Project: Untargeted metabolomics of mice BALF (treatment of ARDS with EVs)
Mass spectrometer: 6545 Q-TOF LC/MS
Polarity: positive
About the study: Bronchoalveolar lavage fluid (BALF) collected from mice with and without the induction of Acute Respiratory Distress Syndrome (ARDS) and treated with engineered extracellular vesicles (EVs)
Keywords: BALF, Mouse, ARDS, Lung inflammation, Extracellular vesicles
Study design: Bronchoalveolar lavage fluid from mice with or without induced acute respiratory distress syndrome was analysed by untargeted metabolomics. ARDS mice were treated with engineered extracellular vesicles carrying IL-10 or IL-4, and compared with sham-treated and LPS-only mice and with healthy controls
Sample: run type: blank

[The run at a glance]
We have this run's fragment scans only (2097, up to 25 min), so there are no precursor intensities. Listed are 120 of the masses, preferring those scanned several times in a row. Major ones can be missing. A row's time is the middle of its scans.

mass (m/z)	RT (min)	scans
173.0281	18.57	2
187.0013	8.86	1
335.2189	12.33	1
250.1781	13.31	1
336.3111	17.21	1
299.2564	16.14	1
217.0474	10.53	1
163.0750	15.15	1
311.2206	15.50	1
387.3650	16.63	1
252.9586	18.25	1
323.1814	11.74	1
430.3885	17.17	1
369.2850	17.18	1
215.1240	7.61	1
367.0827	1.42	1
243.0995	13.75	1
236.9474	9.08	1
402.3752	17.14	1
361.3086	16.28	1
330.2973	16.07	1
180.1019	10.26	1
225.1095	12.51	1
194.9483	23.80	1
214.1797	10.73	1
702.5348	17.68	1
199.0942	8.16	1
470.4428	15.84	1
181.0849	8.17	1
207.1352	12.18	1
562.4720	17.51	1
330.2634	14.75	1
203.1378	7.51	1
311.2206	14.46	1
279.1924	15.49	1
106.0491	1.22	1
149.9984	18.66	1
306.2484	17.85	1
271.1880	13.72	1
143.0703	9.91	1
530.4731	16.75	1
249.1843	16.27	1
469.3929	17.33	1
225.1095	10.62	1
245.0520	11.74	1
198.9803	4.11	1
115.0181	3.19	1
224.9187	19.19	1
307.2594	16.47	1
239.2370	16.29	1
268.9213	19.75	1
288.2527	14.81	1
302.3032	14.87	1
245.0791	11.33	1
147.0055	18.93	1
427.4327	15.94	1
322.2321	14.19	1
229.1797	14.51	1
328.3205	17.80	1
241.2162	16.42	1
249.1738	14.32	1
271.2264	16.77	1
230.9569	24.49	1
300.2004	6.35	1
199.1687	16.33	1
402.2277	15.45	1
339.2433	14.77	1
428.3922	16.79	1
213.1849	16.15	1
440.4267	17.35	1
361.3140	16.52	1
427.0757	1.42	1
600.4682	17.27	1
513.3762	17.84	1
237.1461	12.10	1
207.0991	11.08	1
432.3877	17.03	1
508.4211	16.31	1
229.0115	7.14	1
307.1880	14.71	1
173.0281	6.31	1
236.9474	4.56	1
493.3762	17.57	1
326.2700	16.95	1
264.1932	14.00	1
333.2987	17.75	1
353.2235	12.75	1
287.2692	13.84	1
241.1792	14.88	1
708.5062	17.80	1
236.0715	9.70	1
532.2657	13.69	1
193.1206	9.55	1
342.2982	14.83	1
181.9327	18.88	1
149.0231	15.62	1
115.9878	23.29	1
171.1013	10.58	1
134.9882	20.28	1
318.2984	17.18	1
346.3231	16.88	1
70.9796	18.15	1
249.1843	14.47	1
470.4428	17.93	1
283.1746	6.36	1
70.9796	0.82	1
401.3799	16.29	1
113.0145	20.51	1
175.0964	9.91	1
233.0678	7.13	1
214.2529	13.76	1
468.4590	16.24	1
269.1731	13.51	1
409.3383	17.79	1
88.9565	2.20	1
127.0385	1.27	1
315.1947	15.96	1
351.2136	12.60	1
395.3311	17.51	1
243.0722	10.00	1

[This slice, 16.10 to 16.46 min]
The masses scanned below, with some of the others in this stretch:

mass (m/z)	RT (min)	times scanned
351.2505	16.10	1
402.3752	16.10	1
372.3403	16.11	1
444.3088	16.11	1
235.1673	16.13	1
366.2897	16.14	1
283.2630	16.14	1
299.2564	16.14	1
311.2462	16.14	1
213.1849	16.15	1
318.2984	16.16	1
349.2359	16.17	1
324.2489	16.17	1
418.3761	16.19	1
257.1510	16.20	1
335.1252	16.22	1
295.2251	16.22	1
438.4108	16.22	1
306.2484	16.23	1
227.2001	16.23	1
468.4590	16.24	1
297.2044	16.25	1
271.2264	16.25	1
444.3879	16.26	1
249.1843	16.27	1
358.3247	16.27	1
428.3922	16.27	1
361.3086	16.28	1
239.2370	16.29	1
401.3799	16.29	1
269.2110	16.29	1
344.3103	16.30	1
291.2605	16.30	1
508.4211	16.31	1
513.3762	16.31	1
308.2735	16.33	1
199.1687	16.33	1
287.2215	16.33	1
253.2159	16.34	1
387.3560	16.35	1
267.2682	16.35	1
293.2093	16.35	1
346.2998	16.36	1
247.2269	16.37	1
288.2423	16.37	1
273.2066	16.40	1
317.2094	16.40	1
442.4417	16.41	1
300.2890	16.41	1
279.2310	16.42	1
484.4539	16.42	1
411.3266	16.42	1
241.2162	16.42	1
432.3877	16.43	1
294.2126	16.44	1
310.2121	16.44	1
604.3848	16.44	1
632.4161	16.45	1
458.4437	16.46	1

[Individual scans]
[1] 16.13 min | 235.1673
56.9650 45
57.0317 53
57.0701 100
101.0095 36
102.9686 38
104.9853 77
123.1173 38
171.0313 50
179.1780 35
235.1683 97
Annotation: The ion is C13H24NaO2+. This ion alone may not settle the call.

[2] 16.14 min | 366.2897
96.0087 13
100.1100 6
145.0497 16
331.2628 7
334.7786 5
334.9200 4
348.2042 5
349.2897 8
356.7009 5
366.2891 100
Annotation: Small ions: 96.0087 C4H2NO2+.

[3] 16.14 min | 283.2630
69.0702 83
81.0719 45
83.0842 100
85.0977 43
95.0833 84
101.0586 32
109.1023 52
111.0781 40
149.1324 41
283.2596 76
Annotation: Small ions: 109.1023 C8H13+, 69.0702 C5H9+.

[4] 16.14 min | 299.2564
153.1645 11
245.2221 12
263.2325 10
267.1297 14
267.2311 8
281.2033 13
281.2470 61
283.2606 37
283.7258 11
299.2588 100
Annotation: Losses from the precursor: CH4O to 267.2311. Small ions: 153.1645 C11H21+.

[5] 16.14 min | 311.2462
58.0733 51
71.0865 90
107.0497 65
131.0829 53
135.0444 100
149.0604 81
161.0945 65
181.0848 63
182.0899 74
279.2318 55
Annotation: Small ions: 71.0865 C5H11+.

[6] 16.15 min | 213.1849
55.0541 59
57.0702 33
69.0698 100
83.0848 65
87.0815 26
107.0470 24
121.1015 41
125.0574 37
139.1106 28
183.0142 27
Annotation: The ion is C13H25O2+.

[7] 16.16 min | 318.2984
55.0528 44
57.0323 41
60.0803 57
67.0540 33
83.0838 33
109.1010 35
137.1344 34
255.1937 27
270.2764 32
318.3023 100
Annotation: Small ions: 109.1010 C8H13+, 67.0540 C5H7+, 60.0803 C3H10N+, 57.0323 C3H5O+.

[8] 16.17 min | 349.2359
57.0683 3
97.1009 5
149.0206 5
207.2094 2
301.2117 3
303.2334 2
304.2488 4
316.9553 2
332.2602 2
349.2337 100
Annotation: Small ions: 97.1009 C7H13+.

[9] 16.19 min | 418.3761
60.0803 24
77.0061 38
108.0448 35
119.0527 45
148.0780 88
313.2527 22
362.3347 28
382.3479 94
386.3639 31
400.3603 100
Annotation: Small ions: 60.0803 C3H10N+.

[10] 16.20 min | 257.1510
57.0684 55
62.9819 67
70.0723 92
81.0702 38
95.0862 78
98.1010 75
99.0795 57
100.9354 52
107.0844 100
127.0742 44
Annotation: Best ion formula, uncertain: C15H22NaO2+. A better scan would help confirm this.

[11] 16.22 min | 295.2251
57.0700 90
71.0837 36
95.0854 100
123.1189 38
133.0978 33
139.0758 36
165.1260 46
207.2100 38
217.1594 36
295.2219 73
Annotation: Small ions: 95.0854 C7H11+, 57.0700 C4H9+.

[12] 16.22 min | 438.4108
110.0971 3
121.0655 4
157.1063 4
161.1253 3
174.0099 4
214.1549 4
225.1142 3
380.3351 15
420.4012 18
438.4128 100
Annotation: Losses from the precursor: H2O to 420.4012. Small ions: 110.0971 C7H12N+.

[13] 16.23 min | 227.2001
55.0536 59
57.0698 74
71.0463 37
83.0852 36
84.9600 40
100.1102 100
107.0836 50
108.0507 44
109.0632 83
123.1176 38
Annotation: Small ions: 123.1176 C9H15+, 83.0852 C6H11+, 57.0698 C4H9+, 55.0536 C4H7+.

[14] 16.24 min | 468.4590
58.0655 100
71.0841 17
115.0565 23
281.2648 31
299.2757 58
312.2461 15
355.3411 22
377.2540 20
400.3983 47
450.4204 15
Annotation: Small ions: 58.0655 C3H8N+.

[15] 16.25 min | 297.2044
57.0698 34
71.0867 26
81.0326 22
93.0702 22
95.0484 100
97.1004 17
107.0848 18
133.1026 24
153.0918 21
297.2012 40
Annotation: Small ions: 97.1004 C7H13+, 93.0702 C7H9+, 71.0867 C5H11+, 57.0698 C4H9+. Tentative formulas, best first: C15H30NaO4+ 0.10.

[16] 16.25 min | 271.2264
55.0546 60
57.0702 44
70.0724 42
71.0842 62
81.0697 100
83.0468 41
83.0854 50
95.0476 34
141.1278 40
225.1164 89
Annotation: Best ion formula, uncertain: C16H31O3+. A better scan would help confirm this.

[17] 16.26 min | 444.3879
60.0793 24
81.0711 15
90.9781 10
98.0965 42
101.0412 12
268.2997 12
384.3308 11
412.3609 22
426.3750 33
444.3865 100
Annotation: Losses from the precursor: H2O to 426.3750, CH4O to 412.3609. Small ions: 98.0965 C6H12N+, 81.0711 C6H9+.

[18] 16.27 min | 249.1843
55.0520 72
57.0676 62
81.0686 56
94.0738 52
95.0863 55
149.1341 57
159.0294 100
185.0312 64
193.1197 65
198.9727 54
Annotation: Best ion formula, uncertain: C16H25O2+. This spectrum alone may not be enough to confirm it. Much of the strong signal is not assigned to this ion.

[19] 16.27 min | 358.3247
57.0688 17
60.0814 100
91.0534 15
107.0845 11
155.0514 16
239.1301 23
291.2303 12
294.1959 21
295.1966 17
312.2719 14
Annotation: Small ions: 60.0814 C3H10N+, 57.0688 C4H9+.

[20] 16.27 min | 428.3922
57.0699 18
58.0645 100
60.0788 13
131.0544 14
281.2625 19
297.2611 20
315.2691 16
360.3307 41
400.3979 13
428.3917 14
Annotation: Losses from the precursor: CO to 400.3979, C5H8 to 360.3307. Small ions: 58.0645 C3H8N+, 57.0699 C4H9+.

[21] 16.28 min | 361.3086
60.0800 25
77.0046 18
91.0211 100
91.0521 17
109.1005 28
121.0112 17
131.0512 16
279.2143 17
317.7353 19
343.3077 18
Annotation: Small ions: 60.0800 C3H10N+.

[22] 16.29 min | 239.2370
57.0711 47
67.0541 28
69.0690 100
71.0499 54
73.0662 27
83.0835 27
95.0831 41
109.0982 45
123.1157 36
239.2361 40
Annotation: Likely formula C16H30O ([M+H]+, ion C16H31O+).
Peaks:
239.2361 = C16H31O+ (precursor)
73.0662 = C4H9O+ (loss of C12H22)
71.0499 = C4H7O+ (loss of C12H24)
69.0690 = C5H9+ (loss of C11H22O)
67.0541 = C5H7+ (loss of C11H24O)
57.0711 = C4H9+ (loss of C12H22O)

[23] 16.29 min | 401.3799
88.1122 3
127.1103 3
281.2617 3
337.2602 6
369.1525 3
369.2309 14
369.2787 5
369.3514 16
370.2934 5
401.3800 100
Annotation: Best ion formula, uncertain: C28H49O+.

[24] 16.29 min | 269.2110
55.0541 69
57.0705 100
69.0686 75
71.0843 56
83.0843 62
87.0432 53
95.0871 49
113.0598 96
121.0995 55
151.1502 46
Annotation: Best ion formula, uncertain: C16H29O3+.

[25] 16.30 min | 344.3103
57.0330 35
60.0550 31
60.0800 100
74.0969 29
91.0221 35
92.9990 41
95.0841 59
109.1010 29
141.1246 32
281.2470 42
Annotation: Small ions: 109.1010 C8H13+, 74.0969 C4H12N+, 60.0800 C3H10N+, 57.0330 C3H5O+.

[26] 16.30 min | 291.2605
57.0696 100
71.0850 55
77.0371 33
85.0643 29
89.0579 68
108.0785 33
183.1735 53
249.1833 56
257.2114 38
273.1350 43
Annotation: Small ions: 71.0850 C5H11+, 57.0696 C4H9+.

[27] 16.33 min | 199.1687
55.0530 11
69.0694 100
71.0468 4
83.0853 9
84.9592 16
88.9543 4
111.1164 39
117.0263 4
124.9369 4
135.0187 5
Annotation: Best ion formula, uncertain: C12H23O2+. A better scan would help confirm this.
Candidates, with the chance of each:
CC(C)C(=O)OCC(C)(C)C(O)C(C)C as [M+H-H2O]+ 0.13
(1-hydroxy-2,2,4-trimethylpentan-3-yl) 2-methylpropanoate, CC(C)C(=O)OC(C(C)C)C(C)(C)CO as [M+H-H2O]+ 0.05
[(Z)-oct-5-enyl] 2-methylpropanoate, CCC=CCCCCOC(=O)C(C)C as [M+H]+ 0.03
something else 0.79
Peaks:
111.1164 = C8H15+ (loss of C4H8O2)
83.0853 = C6H11+ (loss of C6H12O2)
69.0694 = C5H9+ (loss of C7H14O2)

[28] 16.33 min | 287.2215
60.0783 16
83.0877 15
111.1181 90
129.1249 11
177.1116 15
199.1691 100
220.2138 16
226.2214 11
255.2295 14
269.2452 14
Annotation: Small ions: 111.1181 C8H15+. Tentative formulas, best first: C16H31O4+ 0.46.

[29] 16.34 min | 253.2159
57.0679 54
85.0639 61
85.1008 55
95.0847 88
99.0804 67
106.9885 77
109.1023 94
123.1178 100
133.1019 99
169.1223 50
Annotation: Best ion formula, uncertain: C16H29O2+.
Peaks:
169.1223 = C10H17O2+ (loss of C6H12)
133.1019 = C10H13+
123.1178 = C9H15+ (loss of C7H14O2)
109.1023 = C8H13+ (loss of C8H16O2)
99.0804 = C6H11O+ (loss of C10H18O)
95.0847 = C7H11+ (loss of C9H18O2)
85.1008 = C6H13+ (loss of C10H16O2)
85.0639 = C5H9O+ (loss of C11H20O)

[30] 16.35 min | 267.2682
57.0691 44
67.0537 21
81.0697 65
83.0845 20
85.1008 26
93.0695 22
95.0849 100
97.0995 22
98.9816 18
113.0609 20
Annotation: The ion is C18H35O+.
Peaks:
95.0849 = C7H11+ (loss of C11H24O)
93.0695 = C7H9+
85.1008 = C6H13+ (loss of C12H22O)
83.0845 = C6H11+ (loss of C12H24O)
81.0697 = C6H9+ (loss of C12H26O)
67.0537 = C5H7+
57.0691 = C4H9+

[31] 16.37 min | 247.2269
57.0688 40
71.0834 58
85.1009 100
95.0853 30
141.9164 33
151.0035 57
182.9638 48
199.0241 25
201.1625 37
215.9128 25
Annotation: Best ion formula, uncertain: C14H31O3+. Much of the strong signal is not assigned to this ion.

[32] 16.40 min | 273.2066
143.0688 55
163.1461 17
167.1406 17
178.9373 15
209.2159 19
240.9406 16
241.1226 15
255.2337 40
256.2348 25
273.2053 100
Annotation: Likely formula C15H28O4 ([M+H]+, ion C15H29O4+).

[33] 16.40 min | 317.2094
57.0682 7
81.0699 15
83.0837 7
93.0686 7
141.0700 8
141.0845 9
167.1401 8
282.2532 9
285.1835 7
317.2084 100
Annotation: Best ion formula, uncertain: C18H30NaO3+.

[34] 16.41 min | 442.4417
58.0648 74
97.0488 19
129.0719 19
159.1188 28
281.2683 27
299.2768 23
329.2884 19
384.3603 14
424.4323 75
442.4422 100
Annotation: Losses from the precursor: H2O to 424.4323. Small ions: 58.0648 C3H8N+.

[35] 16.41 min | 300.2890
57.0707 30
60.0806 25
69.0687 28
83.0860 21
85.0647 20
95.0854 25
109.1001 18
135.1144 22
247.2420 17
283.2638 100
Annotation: The ion is C18H38NO2+.
Peaks:
283.2638 = C18H35O2+ (loss of NH3)
247.2420 = C18H31+ (loss of 2 H2O + NH3)
109.1001 = C8H13+
95.0854 = C7H11+
85.0647 = C5H9O+
83.0860 = C6H11+
57.0707 = C4H9+

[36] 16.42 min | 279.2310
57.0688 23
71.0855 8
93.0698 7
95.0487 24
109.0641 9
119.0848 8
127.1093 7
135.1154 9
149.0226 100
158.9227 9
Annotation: Best ion formula, uncertain: C16H32NaO2+. This ion alone may not settle the call. Much of the strong signal is not assigned to this ion.

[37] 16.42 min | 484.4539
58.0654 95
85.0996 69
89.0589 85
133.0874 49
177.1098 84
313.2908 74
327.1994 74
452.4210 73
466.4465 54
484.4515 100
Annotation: Small ions: 89.0589 C4H9O2+, 58.0654 C3H8N+. Often a marker: 89.0589 (polyethylene glycol unit); isomers are possible.

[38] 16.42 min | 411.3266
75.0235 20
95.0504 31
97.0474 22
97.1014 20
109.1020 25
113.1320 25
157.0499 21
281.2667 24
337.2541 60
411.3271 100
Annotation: Best ion formula, uncertain: C28H43O2+.

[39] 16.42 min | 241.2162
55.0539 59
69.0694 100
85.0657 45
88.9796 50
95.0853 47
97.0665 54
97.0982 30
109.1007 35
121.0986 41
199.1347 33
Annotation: Likely formula C15H28O2 ([M+H]+, ion C15H29O2+).
Peaks:
109.1007 = C8H13+ (loss of C7H16O2)
95.0853 = C7H11+ (loss of C8H18O2)
85.0657 = C5H9O+ (loss of C10H20O)
69.0694 = C5H9+ (loss of C10H20O2)
55.0539 = C4H7+ (loss of C11H22O2)

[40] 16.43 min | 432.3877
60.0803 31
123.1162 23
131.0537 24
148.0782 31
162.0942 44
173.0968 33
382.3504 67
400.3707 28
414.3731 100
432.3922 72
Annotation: Small ions: 60.0803 C3H10N+.

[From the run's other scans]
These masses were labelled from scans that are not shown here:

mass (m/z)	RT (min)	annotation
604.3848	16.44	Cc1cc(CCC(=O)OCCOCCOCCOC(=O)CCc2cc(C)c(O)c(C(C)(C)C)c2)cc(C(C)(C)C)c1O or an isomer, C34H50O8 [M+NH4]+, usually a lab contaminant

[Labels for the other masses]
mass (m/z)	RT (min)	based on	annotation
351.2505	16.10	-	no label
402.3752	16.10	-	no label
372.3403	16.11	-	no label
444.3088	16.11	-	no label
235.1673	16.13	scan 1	probably C13H24NaO2+
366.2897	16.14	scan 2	no label
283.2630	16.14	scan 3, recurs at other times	no label (perhaps background, or a peak's tail)
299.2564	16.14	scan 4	no label
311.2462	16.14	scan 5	no label
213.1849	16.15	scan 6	probably C13H25O2+
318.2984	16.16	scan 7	no label
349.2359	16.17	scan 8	no label
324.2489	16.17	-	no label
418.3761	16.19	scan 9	no label
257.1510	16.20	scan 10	tentatively C15H22NaO2+
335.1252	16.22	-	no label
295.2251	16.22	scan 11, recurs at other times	no label (perhaps background, or a peak's tail)
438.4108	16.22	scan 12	no label
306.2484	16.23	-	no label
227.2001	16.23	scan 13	no label
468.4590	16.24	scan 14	no label
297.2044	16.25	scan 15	no label
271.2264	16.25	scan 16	tentatively C16H31O3+
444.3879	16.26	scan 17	no label
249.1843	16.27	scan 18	tentatively C16H25O2+ (the spectrum may be mixed)
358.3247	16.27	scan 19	no label
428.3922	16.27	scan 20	no label
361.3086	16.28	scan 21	no label
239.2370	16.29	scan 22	probably C16H30O [M+H]+
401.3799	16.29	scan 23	tentatively C28H49O+
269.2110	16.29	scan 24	tentatively C16H29O3+
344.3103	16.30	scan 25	no label
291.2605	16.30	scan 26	no label
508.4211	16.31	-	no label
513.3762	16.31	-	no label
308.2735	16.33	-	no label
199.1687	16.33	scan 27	tentatively C12H23O2+
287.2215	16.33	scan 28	no label
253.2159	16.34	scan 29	tentatively C16H29O2+
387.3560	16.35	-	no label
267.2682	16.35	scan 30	C18H35O+
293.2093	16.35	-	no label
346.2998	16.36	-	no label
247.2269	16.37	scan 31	tentatively C14H31O3+ (the spectrum may be mixed)
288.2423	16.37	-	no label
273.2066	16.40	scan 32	probably C15H28O4 [M+H]+
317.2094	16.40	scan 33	tentatively C18H30NaO3+
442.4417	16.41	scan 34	no label
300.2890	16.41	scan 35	C18H38NO2+
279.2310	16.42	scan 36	tentatively C16H32NaO2+ (the spectrum may be mixed)
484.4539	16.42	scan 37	no label
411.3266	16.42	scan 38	tentatively C28H43O2+
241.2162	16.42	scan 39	probably C15H28O2 [M+H]+
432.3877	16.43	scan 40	no label
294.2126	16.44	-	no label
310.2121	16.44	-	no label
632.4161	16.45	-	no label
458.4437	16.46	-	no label